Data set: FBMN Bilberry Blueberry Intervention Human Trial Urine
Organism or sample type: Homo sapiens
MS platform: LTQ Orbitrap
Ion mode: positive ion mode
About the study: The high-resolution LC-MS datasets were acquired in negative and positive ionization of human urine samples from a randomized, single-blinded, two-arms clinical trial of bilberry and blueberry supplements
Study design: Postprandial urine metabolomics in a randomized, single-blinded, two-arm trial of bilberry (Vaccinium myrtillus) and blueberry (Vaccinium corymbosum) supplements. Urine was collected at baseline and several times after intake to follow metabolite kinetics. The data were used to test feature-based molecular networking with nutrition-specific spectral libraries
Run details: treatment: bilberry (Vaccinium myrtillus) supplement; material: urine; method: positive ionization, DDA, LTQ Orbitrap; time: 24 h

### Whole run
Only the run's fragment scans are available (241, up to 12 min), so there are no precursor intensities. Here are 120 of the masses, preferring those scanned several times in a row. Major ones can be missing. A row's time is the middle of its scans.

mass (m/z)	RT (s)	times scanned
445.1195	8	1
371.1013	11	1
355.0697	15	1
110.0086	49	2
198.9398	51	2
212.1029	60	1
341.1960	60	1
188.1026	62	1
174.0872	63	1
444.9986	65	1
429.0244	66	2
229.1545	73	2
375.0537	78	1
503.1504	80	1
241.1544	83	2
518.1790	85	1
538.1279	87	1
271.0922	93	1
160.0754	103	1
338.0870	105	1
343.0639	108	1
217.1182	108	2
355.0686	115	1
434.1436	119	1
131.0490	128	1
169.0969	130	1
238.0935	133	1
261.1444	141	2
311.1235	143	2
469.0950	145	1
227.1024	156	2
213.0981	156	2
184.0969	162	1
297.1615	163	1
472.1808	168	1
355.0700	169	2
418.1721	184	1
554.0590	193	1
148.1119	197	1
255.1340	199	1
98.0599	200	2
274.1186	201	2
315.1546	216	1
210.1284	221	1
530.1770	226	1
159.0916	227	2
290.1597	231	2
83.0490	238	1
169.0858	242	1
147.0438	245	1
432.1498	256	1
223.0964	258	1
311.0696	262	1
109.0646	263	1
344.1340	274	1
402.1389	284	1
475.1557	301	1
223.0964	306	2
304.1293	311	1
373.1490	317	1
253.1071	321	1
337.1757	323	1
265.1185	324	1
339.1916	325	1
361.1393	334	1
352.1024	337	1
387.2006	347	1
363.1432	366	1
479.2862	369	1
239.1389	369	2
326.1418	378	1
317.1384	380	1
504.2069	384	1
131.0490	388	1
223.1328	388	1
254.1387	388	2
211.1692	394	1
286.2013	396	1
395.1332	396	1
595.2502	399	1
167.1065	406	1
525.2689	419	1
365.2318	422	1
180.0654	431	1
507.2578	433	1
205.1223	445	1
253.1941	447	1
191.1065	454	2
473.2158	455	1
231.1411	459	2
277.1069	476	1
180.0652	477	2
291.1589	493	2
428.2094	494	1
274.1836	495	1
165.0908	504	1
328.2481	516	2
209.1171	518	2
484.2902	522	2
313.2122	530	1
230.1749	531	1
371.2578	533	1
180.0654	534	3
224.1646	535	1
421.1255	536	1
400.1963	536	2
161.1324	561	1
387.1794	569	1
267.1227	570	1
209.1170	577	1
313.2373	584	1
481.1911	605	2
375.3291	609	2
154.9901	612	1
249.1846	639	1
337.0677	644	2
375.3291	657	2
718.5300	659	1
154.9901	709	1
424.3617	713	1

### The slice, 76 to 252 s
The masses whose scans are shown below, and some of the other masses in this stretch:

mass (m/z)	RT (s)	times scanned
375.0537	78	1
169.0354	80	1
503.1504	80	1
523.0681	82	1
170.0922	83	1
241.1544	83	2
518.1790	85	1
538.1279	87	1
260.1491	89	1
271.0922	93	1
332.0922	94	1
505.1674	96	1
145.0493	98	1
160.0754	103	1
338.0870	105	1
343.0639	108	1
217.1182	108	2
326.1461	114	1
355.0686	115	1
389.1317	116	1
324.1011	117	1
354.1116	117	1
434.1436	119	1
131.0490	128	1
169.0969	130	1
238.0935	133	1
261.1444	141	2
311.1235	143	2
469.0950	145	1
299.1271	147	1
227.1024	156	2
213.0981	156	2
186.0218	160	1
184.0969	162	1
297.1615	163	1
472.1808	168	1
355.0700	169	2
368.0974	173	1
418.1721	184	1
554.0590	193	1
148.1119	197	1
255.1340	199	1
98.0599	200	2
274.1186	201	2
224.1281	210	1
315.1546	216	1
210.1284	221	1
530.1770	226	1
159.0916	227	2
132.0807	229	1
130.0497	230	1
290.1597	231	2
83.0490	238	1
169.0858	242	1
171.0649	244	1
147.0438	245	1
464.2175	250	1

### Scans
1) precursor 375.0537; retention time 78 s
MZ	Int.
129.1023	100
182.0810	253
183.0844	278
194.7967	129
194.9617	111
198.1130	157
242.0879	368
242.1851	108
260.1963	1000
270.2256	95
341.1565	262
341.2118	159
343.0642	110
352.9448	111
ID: Ion formula probably C12H16NaO12+. A better scan would help confirm this. Some main peaks are unassigned, so the spectrum may be mixed.

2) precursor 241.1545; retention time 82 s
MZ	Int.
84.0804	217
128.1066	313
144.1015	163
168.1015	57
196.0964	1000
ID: Composition C12H21N2O3+; not identified further.
Annotated peaks:
- 196.0964: C10H14NO3+
- 168.1015: C9H14NO2+
- 144.1015: C7H14NO2+
- 128.1066: C7H14NO+
- 84.0804: C5H10N+

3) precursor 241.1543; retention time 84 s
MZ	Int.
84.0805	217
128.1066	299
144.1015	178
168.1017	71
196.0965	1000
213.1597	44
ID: Composition C12H21N2O3+; not identified further.
Annotated peaks:
- 213.1597: C11H21N2O2+
- 196.0965: C10H14NO3+
- 168.1017: C9H14NO2+
- 144.1015: C7H14NO2+
- 128.1066: C7H14NO+
- 84.0805: C5H10N+

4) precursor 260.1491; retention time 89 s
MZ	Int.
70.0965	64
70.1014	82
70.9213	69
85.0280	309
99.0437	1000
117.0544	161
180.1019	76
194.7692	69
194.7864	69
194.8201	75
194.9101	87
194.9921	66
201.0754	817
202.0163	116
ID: Precursor loses C3H9N to 201.0754. Formula: undetermined. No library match.

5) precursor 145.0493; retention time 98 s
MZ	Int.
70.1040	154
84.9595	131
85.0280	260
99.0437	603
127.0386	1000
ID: Composition C6H9O4+; not identified further.
Annotated peaks:
- 127.0386: C6H7O3+
- 99.0437: C5H7O2+
- 85.0280: C4H5O2+

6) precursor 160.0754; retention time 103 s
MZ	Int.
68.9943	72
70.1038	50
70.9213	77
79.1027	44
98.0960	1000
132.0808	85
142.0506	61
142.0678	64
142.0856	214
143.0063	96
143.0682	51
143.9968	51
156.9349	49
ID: Ion formula probably C10H10NO+. Some main peaks are unassigned, so the spectrum may be mixed.

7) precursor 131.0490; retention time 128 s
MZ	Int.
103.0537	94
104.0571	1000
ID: Ion formula probably C9H7O+. Some main peaks are unassigned, so the spectrum may be mixed.

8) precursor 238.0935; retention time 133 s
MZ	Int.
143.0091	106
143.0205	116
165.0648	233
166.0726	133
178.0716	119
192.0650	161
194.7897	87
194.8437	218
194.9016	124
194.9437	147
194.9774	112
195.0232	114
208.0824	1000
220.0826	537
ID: C9H12N5O3+; most likely C9H11N5O3 as [M+H]+. No structure assigned.
Possible structures for C9H11N5O3 [M+H]+ (probability):
- Dyspropterin, CC(=O)C(=O)C1CNc2[nH]c(N)nc(=O)c2N1 (0.39)
- Sepiapterin, CC(O)C(=O)C1=Nc2c([nH]c(N)nc2=O)NC1 (0.13)
- 3-(2-amino-8-methyl-6-oxo-1H-purin-9-yl)propanoic acid, Cc1nc2c(=O)[nH]c(N)nc2n1CCC(=O)O (0.06)
- something else (0.42)
Annotated peaks:
- 220.0826: C9H10N5O2+
- 208.0824: C8H10N5O2+
- 178.0716: C7H8N5O+
- 166.0726: C6H8N5O+
- 165.0648: C8H9N2O2+

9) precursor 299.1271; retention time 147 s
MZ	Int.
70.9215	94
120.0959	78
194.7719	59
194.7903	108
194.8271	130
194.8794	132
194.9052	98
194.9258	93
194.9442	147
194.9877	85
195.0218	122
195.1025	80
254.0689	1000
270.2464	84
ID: Precursor loses C2H7N to 254.0689. Formula: undetermined. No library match.

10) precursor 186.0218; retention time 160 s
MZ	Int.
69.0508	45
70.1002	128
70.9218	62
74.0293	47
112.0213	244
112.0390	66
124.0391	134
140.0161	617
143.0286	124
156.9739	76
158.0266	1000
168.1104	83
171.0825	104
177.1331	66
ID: Composition C7H8NO3S+; not identified further.
Annotated peaks:
- 158.0266: C6H8NO2S+
- 140.0161: C6H6NOS+
- 124.0391: C6H6NO2+
- 112.0390: C5H6NO2+
- 112.0213: C5H6NS+

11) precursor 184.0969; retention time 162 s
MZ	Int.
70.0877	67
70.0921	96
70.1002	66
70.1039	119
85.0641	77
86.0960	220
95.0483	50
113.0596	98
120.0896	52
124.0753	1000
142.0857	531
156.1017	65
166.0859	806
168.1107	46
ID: Composition C9H14NO3+; not identified further.
Annotated peaks:
- 166.0859: C9H12NO2+
- 156.1017: C8H14NO2+
- 142.0857: C7H12NO2+
- 124.0753: C7H10NO+
- 113.0596: C6H9O2+
- 95.0483: C6H7O+
- 86.0960: C5H12N+
- 85.0641: C5H9O+

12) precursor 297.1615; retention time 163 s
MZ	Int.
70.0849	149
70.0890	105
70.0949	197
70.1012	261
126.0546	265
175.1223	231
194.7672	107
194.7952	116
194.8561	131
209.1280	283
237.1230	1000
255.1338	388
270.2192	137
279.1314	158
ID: Formula: undetermined. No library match.

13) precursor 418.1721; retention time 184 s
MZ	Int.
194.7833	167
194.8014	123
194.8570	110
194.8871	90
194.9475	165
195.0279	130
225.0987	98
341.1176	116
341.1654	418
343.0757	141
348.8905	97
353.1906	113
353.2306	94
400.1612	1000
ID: Precursor loses H2O to 400.1612. Formula: undetermined. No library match.

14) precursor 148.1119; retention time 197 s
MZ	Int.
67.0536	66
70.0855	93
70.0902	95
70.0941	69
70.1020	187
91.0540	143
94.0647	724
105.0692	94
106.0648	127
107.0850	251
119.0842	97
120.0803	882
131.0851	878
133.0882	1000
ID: Composition C10H14N+; not identified further.
Annotated peaks:
- 131.0851: C10H11+
- 120.0803: C8H10N+
- 107.0850: C8H11+
- 106.0648: C7H8N+
- 105.0692: C8H9+
- 94.0647: C6H8N+
- 91.0540: C7H7+
- 67.0536: C5H7+

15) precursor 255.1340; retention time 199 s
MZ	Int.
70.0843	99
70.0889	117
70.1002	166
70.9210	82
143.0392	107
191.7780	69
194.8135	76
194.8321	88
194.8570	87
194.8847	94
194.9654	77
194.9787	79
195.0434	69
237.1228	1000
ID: Ion formula probably C12H19N2O4+.
Possible structures for C12H18N2O4 [M+H]+ (probability):
- pyrraline, NC(CCCCn1c(C=O)ccc1CO)C(=O)O (0.17)
- something else (0.83)
Annotated peaks:
- 237.1228: C12H17N2O3+

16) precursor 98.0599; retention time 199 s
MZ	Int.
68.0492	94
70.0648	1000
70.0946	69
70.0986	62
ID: Composition C5H8NO+; not identified further.
Annotated peaks:
- 70.0648: C4H8N+
- 68.0492: C4H6N+

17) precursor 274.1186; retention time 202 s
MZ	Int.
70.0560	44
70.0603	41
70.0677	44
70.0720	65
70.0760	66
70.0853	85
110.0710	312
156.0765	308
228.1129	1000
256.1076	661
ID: [M+H]+ of C14H15N3O3; a weak lead is O=C(Cc1ccccc1)NC(Cc1cnc[nH]1)C(=O)O or something close to it. Class: Carboxylic acids and derivatives.
Possible structures for C14H15N3O3 [M+H]+ (probability):
- O=C(Cc1ccccc1)NC(Cc1cnc[nH]1)C(=O)O (0.14)
- something else (0.86)
Annotated peaks:
- 256.1076: C14H14N3O2+
- 228.1129: C13H14N3O+
- 156.0765: C6H10N3O2+
- 110.0710: C5H8N3+

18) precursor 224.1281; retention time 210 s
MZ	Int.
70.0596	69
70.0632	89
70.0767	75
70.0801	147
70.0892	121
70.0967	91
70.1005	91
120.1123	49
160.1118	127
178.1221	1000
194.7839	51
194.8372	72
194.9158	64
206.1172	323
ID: Composition C12H18NO3+; not identified further.
Annotated peaks:
- 206.1172: C12H16NO2+
- 178.1221: C11H16NO+
- 160.1118: C11H14N+

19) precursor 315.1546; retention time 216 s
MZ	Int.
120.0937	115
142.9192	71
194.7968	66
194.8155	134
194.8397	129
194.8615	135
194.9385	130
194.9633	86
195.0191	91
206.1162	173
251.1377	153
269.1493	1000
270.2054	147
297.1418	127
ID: Ion formula probably C14H23N2O6+.
Annotated peaks:
- 269.1493: C13H21N2O4+
- 251.1377: C13H19N2O3+
- 206.1162: C12H16NO2+
- 120.0937: C9H12+•

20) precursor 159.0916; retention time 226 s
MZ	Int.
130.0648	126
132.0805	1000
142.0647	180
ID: C10H11N2+; most likely C10H10N2 as [M+H]+. No structure assigned.
Possible structures for C10H10N2 [M+H]+ (probability):
- 1,2,3,4-tetrahydropyrrolo[2,3-b]indole, c1ccc2c3c([nH]c2c1)NCC3 (0.15)
- something else (0.85)
Annotated peaks:
- 142.0647: C10H8N+
- 132.0805: C9H10N+
- 130.0648: C9H8N+

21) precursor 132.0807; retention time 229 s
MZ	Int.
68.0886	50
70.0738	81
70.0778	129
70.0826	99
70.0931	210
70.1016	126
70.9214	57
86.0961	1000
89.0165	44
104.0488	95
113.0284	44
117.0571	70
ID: Composition C9H10N+; not identified further. A better scan would help confirm this. Some main peaks are unassigned, so the spectrum may be mixed.

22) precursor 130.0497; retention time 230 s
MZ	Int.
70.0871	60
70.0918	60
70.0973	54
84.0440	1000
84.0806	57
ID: C5H8NO3+; most likely C5H7NO3 as [M+H]+. No structure assigned.
Possible structures (probability):
- Pyroglutamic acid, O=C1CCC(C(=O)O)N1 as [M+H]+ (0.20)
- 4-Oxoproline, O=C1CNC(C(=O)O)C1 as [M+H]+ (0.07)
- 1-formylazetidine-2-carboxylic acid, O=CN1CCC1C(=O)O as [M+H]+ (0.07)
- glutamic acid, NC(CCC(=O)O)C(=O)O as [M+H-H2O]+ (0.06)
- something else (0.60)
Annotated peaks:
- 84.0440: C4H6NO+

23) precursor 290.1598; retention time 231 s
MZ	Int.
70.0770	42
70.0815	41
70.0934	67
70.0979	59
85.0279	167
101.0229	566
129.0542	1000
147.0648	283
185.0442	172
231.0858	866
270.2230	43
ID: Composition C13H24NO6+; not identified further. Class: Fatty Acyls.
Annotated peaks:
- 231.0858: C10H15O6+
- 147.0648: C6H11O4+
- 129.0542: C6H9O3+
- 101.0229: C4H5O3+
- 85.0279: C4H5O2+

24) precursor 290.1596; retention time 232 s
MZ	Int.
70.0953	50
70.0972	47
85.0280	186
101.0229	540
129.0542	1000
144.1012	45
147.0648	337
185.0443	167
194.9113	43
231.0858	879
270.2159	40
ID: Composition C13H24NO6+; not identified further. Class: Fatty Acyls.
Annotated peaks:
- 231.0858: C10H15O6+
- 147.0648: C6H11O4+
- 144.1012: C7H14NO2+
- 129.0542: C6H9O3+
- 101.0229: C4H5O3+
- 85.0280: C4H5O2+

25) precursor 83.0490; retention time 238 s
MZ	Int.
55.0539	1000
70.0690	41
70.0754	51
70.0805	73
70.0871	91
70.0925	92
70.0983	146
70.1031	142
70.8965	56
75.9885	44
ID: Ion formula probably C5H7O+.
Annotated peaks:
- 55.0539: C4H7+

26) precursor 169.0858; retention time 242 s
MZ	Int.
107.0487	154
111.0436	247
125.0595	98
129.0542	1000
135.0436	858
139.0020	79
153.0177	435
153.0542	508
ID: C9H13O3+; most likely C9H12O3 as [M+H]+. No structure assigned.
Possible structures for C9H12O3 [M+H]+ (probability):
- 1,3,5-Trimethoxybenzene, COc1cc(OC)cc(OC)c1 (0.17)
- something else (0.83)
Annotated peaks:
- 153.0542: C8H9O3+
- 135.0436: C8H7O2+
- 129.0542: C6H9O3+
- 125.0595: C7H9O2+
- 111.0436: C6H7O2+
- 107.0487: C7H7O+

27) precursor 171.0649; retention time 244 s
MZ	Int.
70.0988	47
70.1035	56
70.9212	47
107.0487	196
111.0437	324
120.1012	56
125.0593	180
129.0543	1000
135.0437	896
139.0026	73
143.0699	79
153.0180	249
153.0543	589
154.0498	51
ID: C8H11O4+; most likely C8H10O4 as [M+H]+. No structure assigned.
Annotated peaks:
- 153.0543: C8H9O3+
- 143.0699: C7H11O3+
- 135.0437: C8H7O2+
- 129.0543: C6H9O3+
- 125.0593: C7H9O2+
- 111.0437: C6H7O2+
- 107.0487: C7H7O+

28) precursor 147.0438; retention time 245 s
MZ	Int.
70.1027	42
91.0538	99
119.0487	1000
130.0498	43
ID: Composition C9H7O2+; not identified further. A better scan would help confirm this.
Annotated peaks:
- 119.0487: C8H7O+
- 91.0538: C7H7+

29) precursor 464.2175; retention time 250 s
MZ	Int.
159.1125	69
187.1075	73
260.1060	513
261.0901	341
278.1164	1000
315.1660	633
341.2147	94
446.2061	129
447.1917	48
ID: C18H34N5O7S+; most likely C18H33N5O7S as [M+H]+. No structure assigned.
Annotated peaks:
- 446.2061: C18H32N5O6S+
- 315.1660: C13H23N4O5+
- 278.1164: C10H20N3O4S+
- 261.0901: C10H17N2O4S+
- 260.1060: C10H18N3O3S+
- 187.1075: C8H15N2O3+
- 159.1125: C7H15N2O2+

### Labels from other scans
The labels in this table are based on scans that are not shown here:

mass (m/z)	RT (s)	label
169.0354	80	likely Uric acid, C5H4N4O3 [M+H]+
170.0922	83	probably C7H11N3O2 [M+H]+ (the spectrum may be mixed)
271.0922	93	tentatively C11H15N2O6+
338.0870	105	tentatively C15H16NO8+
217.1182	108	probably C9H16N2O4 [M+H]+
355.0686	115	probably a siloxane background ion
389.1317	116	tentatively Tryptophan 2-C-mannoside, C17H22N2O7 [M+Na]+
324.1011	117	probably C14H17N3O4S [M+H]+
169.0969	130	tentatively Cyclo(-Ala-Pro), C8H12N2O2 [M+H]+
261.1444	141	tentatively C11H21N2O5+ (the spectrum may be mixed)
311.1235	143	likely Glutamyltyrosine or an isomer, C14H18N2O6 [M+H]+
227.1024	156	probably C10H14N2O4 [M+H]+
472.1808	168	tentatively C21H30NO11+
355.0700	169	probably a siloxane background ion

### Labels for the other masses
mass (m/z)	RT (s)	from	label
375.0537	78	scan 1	tentatively C12H16NaO12+ (the spectrum may be mixed)
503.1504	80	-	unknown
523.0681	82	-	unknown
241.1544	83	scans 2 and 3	C12H21N2O3+
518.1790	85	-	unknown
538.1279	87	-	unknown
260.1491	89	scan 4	unknown
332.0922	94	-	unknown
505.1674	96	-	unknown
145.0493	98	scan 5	C6H9O4+
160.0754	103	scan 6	tentatively C10H10NO+ (the spectrum may be mixed)
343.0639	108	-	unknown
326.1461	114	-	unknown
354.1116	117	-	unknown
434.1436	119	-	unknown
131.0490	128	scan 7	tentatively C9H7O+ (the spectrum may be mixed)
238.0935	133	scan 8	probably C9H11N5O3 [M+H]+
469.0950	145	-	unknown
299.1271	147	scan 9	unknown
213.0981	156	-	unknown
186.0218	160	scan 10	C7H8NO3S+
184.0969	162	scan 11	C9H14NO3+
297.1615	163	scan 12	unknown
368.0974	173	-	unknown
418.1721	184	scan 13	unknown
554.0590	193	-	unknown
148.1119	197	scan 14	C10H14N+
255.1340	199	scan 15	tentatively C12H19N2O4+
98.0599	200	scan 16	C5H8NO+
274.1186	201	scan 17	tentatively O=C(Cc1ccccc1)NC(Cc1cnc[nH]1)C(=O)O or an isomer, C14H15N3O3 [M+H]+
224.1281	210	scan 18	C12H18NO3+
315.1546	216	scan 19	tentatively C14H23N2O6+
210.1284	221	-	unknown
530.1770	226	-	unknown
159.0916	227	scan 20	probably C10H10N2 [M+H]+
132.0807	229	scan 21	probably C9H10N+ (the spectrum may be mixed)
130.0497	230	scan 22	probably C5H7NO3 [M+H]+
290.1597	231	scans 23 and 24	C13H24NO6+
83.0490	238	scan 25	tentatively C5H7O+
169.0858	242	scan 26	probably C9H12O3 [M+H]+
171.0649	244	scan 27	probably C8H10O4 [M+H]+
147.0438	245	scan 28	probably C9H7O2+
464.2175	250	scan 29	probably C18H33N5O7S [M+H]+